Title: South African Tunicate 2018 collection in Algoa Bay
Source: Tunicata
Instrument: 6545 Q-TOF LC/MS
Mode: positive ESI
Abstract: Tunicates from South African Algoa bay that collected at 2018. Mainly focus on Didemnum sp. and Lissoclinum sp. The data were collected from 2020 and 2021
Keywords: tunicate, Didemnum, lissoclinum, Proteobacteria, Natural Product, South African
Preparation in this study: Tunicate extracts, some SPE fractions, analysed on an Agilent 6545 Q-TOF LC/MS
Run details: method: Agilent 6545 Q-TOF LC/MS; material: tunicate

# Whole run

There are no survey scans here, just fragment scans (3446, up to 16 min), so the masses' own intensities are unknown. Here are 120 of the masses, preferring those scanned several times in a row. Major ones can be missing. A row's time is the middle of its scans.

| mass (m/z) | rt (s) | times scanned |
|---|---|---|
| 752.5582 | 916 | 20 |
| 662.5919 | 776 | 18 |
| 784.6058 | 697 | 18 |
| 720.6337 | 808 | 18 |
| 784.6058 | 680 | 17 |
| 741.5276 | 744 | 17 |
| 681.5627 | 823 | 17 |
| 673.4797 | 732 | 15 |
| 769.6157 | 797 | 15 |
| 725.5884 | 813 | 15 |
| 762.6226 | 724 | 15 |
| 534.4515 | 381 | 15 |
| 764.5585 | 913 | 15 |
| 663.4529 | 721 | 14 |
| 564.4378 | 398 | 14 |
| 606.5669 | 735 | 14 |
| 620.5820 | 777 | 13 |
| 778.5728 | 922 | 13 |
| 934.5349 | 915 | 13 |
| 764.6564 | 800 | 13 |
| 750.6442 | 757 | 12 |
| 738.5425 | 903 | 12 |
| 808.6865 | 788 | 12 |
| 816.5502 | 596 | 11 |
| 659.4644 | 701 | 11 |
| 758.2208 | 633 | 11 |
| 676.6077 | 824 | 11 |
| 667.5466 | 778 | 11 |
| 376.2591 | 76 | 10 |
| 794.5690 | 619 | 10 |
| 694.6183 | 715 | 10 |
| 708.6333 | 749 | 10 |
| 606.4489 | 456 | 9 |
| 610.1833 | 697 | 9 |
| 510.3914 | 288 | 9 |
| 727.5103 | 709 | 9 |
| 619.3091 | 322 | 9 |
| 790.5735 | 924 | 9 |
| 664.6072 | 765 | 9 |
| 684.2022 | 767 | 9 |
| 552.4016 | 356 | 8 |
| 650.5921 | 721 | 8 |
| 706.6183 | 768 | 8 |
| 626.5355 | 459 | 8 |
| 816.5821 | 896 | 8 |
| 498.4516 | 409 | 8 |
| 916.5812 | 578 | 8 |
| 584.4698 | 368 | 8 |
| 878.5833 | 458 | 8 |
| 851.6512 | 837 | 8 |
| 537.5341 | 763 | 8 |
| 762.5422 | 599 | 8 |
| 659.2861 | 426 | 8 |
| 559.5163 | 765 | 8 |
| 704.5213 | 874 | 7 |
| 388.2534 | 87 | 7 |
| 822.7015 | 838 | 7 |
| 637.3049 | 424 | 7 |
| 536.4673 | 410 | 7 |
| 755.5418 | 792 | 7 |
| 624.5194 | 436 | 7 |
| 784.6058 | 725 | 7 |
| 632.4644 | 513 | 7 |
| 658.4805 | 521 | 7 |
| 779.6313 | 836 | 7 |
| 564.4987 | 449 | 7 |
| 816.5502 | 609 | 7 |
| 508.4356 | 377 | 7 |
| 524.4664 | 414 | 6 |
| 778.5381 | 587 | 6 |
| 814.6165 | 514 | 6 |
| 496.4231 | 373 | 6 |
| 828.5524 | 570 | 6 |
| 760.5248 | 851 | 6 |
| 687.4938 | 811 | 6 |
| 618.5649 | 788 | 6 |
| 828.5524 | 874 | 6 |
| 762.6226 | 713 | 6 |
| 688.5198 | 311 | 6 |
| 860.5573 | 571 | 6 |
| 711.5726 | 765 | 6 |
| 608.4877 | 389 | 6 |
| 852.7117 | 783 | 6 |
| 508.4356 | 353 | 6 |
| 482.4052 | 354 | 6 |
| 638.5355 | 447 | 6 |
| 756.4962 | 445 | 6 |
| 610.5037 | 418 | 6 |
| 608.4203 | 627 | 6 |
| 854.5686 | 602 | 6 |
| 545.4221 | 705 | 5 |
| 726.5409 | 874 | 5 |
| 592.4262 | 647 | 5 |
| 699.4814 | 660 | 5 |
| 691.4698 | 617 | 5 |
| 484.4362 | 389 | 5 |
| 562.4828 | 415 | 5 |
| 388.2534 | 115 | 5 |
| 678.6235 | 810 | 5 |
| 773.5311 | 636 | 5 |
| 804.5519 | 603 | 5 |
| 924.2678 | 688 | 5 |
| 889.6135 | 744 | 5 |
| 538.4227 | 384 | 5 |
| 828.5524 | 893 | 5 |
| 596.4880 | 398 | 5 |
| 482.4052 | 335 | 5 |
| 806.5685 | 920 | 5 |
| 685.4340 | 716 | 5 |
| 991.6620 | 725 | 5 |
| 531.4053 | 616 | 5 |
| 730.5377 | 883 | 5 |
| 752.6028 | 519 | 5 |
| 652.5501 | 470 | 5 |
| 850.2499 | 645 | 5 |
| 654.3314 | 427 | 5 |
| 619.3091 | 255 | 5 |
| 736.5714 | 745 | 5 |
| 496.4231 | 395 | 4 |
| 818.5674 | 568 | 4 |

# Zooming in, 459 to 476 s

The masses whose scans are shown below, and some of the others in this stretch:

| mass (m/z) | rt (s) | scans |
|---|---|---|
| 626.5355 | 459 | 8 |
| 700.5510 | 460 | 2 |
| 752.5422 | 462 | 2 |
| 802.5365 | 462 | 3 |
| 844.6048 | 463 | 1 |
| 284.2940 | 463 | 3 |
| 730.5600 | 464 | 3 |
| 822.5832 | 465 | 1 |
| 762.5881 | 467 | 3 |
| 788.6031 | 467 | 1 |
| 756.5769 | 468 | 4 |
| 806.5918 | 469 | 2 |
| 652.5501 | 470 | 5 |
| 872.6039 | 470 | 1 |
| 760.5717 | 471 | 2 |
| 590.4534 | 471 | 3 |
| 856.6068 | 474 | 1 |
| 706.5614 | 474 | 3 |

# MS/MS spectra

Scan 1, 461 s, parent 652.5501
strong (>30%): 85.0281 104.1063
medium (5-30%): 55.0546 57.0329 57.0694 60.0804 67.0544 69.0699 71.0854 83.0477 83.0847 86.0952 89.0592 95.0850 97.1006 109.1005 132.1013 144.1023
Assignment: Tentative composition C39H74NO6+. This ion alone may not settle the call. Confidence 0.72.
Annotated peaks: 55.0546: C4H7+; 57.0329: C3H5O+; 57.0694: C4H9+; 60.0804: C3H10N+; 67.0544: C5H7+; 69.0699: C5H9+; 71.0854: C5H11+; 83.0847: C6H11+; 85.0281: C4H5O2+; 95.0850: C7H11+; 97.1006: C7H13+; 104.1063: C5H14NO+; 109.1005: C8H13+; 132.1013: C6H14NO2+; 144.1023: C7H14NO2+

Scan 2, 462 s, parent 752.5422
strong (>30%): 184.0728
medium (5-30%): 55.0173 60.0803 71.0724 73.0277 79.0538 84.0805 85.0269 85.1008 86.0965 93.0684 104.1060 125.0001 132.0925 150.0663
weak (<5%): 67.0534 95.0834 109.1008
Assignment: By mass alone: 86.0965 C5H12N+, 85.1008 C6H13+, 84.0805 C5H10N+, 79.0538 C6H7+, 73.0277 C3H5O2+, 60.0803 C3H10N+, 55.0173 C3H3O+. No formula scored well. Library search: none.

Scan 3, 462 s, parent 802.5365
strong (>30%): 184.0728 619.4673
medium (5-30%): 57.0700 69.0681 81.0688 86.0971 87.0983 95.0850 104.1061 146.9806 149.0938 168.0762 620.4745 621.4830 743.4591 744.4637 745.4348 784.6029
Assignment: A weak lead: PC 38:7;O, C46H78NO9P, [M+H-H2O]+. Confidence 0.57.
Annotated peaks: 57.0700: C4H9+; 86.0971: C5H12N+; 95.0850: C7H11+; 104.1061: C5H14NO+; 619.4673: C34H68O7P+; 621.4830: C34H70O7P+; 744.4637: C42H67NO8P+

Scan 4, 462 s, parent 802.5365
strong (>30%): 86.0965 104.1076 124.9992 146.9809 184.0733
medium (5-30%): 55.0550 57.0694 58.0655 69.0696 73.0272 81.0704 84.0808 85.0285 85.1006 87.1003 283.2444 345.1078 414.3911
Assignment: Probably PC 38:8, C46H76NO8P, as [M+H]+. Confidence 0.74.
Annotated peaks: 55.0550: C4H7+; 57.0694: C4H9+; 58.0655: C3H8N+; 69.0696: C5H9+; 81.0704: C6H9+; 84.0808: C5H10N+; 85.0285: C4H5O2+; 85.1006: C6H13+; 86.0965: C5H12N+; 104.1076: C5H14NO+; 124.9992: C2H6O4P+; 345.1078: C15H22O7P+

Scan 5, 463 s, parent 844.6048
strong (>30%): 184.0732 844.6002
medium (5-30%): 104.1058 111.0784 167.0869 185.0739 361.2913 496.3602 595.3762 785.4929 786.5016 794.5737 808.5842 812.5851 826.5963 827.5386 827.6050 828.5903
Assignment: Probably PC 38:3;O2, C46H86NO10P, as [M+H]+. Confidence 0.74.
Annotated peaks: 808.5842: C46H83NO8P+; 826.5963: C46H85NO9P+; 844.6002: C46H87NO10P+ (precursor)

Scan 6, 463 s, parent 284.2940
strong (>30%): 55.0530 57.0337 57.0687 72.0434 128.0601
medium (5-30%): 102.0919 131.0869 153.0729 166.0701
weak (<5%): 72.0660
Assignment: Ion C18H38NO+, likely [M+H]+ of C18H37NO; structure open.

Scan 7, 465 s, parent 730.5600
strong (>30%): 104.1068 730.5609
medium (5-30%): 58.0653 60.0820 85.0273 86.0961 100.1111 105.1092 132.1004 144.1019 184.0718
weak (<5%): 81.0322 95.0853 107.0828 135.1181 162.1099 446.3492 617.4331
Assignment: By mass alone: 144.1019 C7H14NO2+, 104.1068 C5H14NO+, 95.0853 C7H11+, 86.0961 C5H12N+, 58.0653 C3H8N+. Often a marker: 104.1068 (choline); isomers are possible. No formula scored well. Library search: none.

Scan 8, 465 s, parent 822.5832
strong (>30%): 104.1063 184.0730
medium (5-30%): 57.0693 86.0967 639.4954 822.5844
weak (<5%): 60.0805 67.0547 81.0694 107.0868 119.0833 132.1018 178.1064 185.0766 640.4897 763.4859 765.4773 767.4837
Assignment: By mass alone: 104.1063 C5H14NO+, 86.0967 C5H12N+, 57.0693 C4H9+. Often a marker: 104.1063 (choline); isomers are possible. No formula scored well. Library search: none.

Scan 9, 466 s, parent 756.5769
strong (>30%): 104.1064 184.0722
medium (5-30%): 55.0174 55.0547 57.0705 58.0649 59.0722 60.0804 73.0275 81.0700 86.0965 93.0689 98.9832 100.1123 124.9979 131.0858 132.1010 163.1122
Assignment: By mass alone: 163.1122 C11H15O+, 131.0858 C10H11+, 104.1064 C5H14NO+, 100.1123 C6H14N+, 86.0965 C5H12N+, 81.0700 C6H9+, 73.0275 C3H5O2+, 60.0804 C3H10N+, 58.0649 C3H8N+, 57.0705 C4H9+, 55.0547 C4H7+, 55.0174 C3H3O+. Often a marker: 104.1064 (choline); isomers are possible. No formula scored well. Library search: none.

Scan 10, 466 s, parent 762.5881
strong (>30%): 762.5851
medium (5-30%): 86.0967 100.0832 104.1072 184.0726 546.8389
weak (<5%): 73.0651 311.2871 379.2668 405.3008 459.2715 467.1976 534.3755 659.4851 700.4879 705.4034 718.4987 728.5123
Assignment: By mass alone: 104.1072 C5H14NO+, 86.0967 C5H12N+, 73.0651 C4H9O+. Often a marker: 104.1072 (choline); isomers are possible. No formula scored well. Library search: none.

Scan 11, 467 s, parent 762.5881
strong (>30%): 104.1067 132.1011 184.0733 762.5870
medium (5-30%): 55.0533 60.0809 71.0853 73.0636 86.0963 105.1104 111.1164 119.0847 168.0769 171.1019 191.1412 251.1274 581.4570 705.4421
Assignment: By mass alone: 171.1019 C9H15O3+, 119.0847 C9H11+, 111.1164 C8H15+, 104.1067 C5H14NO+, 86.0963 C5H12N+, 71.0853 C5H11+, 60.0809 C3H10N+, 55.0533 C4H7+. Often a marker: 104.1067 (choline); isomers are possible. No formula scored well. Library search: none.

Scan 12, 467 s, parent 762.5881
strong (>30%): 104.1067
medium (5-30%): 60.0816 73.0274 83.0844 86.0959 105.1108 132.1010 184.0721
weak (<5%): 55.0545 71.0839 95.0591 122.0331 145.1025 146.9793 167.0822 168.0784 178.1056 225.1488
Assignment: By mass alone: 104.1067 C5H14NO+, 86.0959 C5H12N+, 60.0816 C3H10N+. Often a marker: 104.1067 (choline); isomers are possible. No formula scored well. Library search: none.

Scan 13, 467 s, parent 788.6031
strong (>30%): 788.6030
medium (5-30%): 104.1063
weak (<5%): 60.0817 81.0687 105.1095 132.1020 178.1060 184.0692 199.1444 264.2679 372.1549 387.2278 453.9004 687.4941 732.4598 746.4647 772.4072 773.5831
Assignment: By mass alone: 132.1020 C6H14NO2+, 104.1063 C5H14NO+. Often a marker: 104.1063 (choline); isomers are possible. No formula scored well. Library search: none.

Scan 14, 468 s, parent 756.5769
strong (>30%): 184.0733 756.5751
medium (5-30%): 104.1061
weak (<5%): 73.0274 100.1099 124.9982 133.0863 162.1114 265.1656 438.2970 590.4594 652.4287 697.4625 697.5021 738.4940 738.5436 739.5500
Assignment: By mass alone: 133.0863 C6H13O3+, 104.1061 C5H14NO+. No formula scored well. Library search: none.

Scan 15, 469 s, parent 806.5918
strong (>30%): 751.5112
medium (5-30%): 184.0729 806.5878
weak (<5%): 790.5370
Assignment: Tentative composition C45H84NNaO7P+. The selected precursor is its M+2 isotope peak.

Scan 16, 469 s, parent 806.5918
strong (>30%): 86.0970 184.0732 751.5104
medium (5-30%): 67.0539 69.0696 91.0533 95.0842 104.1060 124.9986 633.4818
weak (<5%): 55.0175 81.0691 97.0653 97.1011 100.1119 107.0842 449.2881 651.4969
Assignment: Tentative composition C43H85NO10P+. Confidence 0.70.
Annotated peaks: 55.0175: C3H3O+; 67.0539: C5H7+; 69.0696: C5H9+; 86.0970: C5H12N+; 91.0533: C7H7+; 100.1119: C6H14N+; 104.1060: C5H14NO+; 651.4969: C35H72O8P+

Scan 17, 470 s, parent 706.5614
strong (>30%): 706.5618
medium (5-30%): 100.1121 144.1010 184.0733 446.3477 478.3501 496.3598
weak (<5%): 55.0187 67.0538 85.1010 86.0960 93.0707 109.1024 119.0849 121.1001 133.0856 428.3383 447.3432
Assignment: By mass alone: 119.0849 C9H11+, 100.1121 C6H14N+, 93.0707 C7H9+, 86.0960 C5H12N+, 85.1010 C6H13+, 67.0538 C5H7+, 55.0187 C3H3O+. No formula scored well. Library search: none.

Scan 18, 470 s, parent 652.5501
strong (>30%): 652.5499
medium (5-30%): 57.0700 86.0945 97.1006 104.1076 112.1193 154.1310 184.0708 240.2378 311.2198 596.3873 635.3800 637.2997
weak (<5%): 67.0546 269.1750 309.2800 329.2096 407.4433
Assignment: By mass alone: 104.1076 C5H14NO+, 97.1006 C7H13+, 67.0546 C5H7+, 57.0700 C4H9+. Often a marker: 104.1076 (choline); isomers are possible. No formula scored well. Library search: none.

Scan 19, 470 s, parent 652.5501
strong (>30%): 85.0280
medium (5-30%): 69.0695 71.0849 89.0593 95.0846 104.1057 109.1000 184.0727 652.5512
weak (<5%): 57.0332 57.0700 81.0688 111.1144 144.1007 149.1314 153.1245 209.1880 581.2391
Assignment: Tentative composition C39H74NO6+. Confidence 0.54.
Annotated peaks: 57.0332: C3H5O+; 69.0695: C5H9+; 71.0849: C5H11+; 85.0280: C4H5O2+; 95.0846: C7H11+; 652.5512: C39H74NO6+ (precursor)

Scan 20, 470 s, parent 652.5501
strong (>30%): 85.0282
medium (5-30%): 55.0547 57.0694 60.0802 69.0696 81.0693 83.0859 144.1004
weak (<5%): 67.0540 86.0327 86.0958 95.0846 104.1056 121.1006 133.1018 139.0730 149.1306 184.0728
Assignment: By mass alone: 85.0282 C4H5O2+, 83.0859 C6H11+, 81.0693 C6H9+, 69.0696 C5H9+, 60.0802 C3H10N+, 57.0694 C4H9+, 55.0547 C4H7+. Often a marker: 85.0282 (the acylcarnitine marker); isomers are possible. No formula scored well. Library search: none.

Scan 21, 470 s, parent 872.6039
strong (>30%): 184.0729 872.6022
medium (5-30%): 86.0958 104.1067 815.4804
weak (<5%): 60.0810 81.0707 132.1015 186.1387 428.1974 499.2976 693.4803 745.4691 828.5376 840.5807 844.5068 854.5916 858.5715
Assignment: Precursor loses H2O to 854.5916. By mass alone: 104.1067 C5H14NO+, 86.0958 C5H12N+, 81.0707 C6H9+, 60.0810 C3H10N+. Often a marker: 104.1067 (choline); isomers are possible. No formula scored well. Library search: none.

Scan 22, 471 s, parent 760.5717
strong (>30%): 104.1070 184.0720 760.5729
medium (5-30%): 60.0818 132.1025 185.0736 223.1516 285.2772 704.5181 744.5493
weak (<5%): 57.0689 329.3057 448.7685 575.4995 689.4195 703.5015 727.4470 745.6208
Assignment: By mass alone: 132.1025 C6H14NO2+, 104.1070 C5H14NO+. Often a marker: 104.1070 (choline); isomers are possible. No formula scored well. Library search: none.

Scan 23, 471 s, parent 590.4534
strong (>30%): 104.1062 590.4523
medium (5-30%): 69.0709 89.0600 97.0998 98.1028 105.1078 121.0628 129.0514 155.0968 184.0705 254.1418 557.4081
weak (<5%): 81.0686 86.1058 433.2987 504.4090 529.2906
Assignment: A weak lead: LPC O-24:2, C32H64NO6P, [M+H]+. Confidence 0.53.
Annotated peaks: 104.1062: C5H14NO+; 590.4523: C32H65NO6P+ (precursor)

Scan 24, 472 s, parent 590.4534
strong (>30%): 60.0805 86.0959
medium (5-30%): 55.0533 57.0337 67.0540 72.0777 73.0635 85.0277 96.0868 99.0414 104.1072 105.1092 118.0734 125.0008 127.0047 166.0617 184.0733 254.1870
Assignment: A weak lead: LPC O-24:2, C32H64NO6P, [M+H]+. Confidence 0.62.
Annotated peaks: 55.0533: C4H7+; 57.0337: C3H5O+; 60.0805: C3H10N+; 67.0540: C5H7+; 85.0277: C4H5O2+; 86.0959: C5H12N+; 104.1072: C5H14NO+; 166.0617: C5H13NO3P+; 254.1870: C11H29NO3P+

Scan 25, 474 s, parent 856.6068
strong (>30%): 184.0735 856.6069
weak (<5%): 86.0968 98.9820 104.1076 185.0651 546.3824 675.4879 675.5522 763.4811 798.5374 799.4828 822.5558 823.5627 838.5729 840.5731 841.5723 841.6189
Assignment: Tentative composition C45H88NNaO10P+. This ion alone may not settle the call. Confidence 0.55.
Annotated peaks: 86.0968: C5H12N+; 104.1076: C5H14NO+; 185.0651: C5H13O7+; 840.5731: C44H84NNaO10P+; 856.6069: C45H88NNaO10P+ (precursor)

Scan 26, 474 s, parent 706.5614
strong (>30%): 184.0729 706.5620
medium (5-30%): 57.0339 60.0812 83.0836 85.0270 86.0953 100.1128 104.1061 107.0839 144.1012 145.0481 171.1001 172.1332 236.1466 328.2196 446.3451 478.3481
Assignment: By mass alone: 104.1061 C5H14NO+, 100.1128 C6H14N+, 60.0812 C3H10N+, 57.0339 C3H5O+. No formula scored well. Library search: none.

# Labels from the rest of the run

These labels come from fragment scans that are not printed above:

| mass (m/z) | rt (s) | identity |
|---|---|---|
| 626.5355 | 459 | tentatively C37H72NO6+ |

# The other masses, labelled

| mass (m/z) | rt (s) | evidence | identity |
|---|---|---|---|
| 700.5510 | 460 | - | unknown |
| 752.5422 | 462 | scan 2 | unknown |
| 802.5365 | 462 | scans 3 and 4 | likely PC 38:8, C46H76NO8P [M+H]+ |
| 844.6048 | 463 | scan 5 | likely PC 38:3;O2, C46H86NO10P [M+H]+ |
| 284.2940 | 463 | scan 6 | probably C18H37NO [M+H]+ |
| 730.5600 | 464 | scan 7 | unknown |
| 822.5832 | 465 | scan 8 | unknown |
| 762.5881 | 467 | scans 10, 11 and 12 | unknown |
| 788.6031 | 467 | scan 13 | unknown |
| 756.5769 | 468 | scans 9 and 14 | unknown |
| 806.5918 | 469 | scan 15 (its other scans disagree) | perhaps an isotope peak of C45H84NNaO7P+ |
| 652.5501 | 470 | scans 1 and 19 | tentatively C39H74NO6+ |
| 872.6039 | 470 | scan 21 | unknown |
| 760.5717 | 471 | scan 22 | unknown |
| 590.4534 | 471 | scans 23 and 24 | tentatively LPC O-24:2, C32H64NO6P [M+H]+ |
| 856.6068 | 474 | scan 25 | tentatively C45H88NNaO10P+ |
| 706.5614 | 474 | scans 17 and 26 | unknown |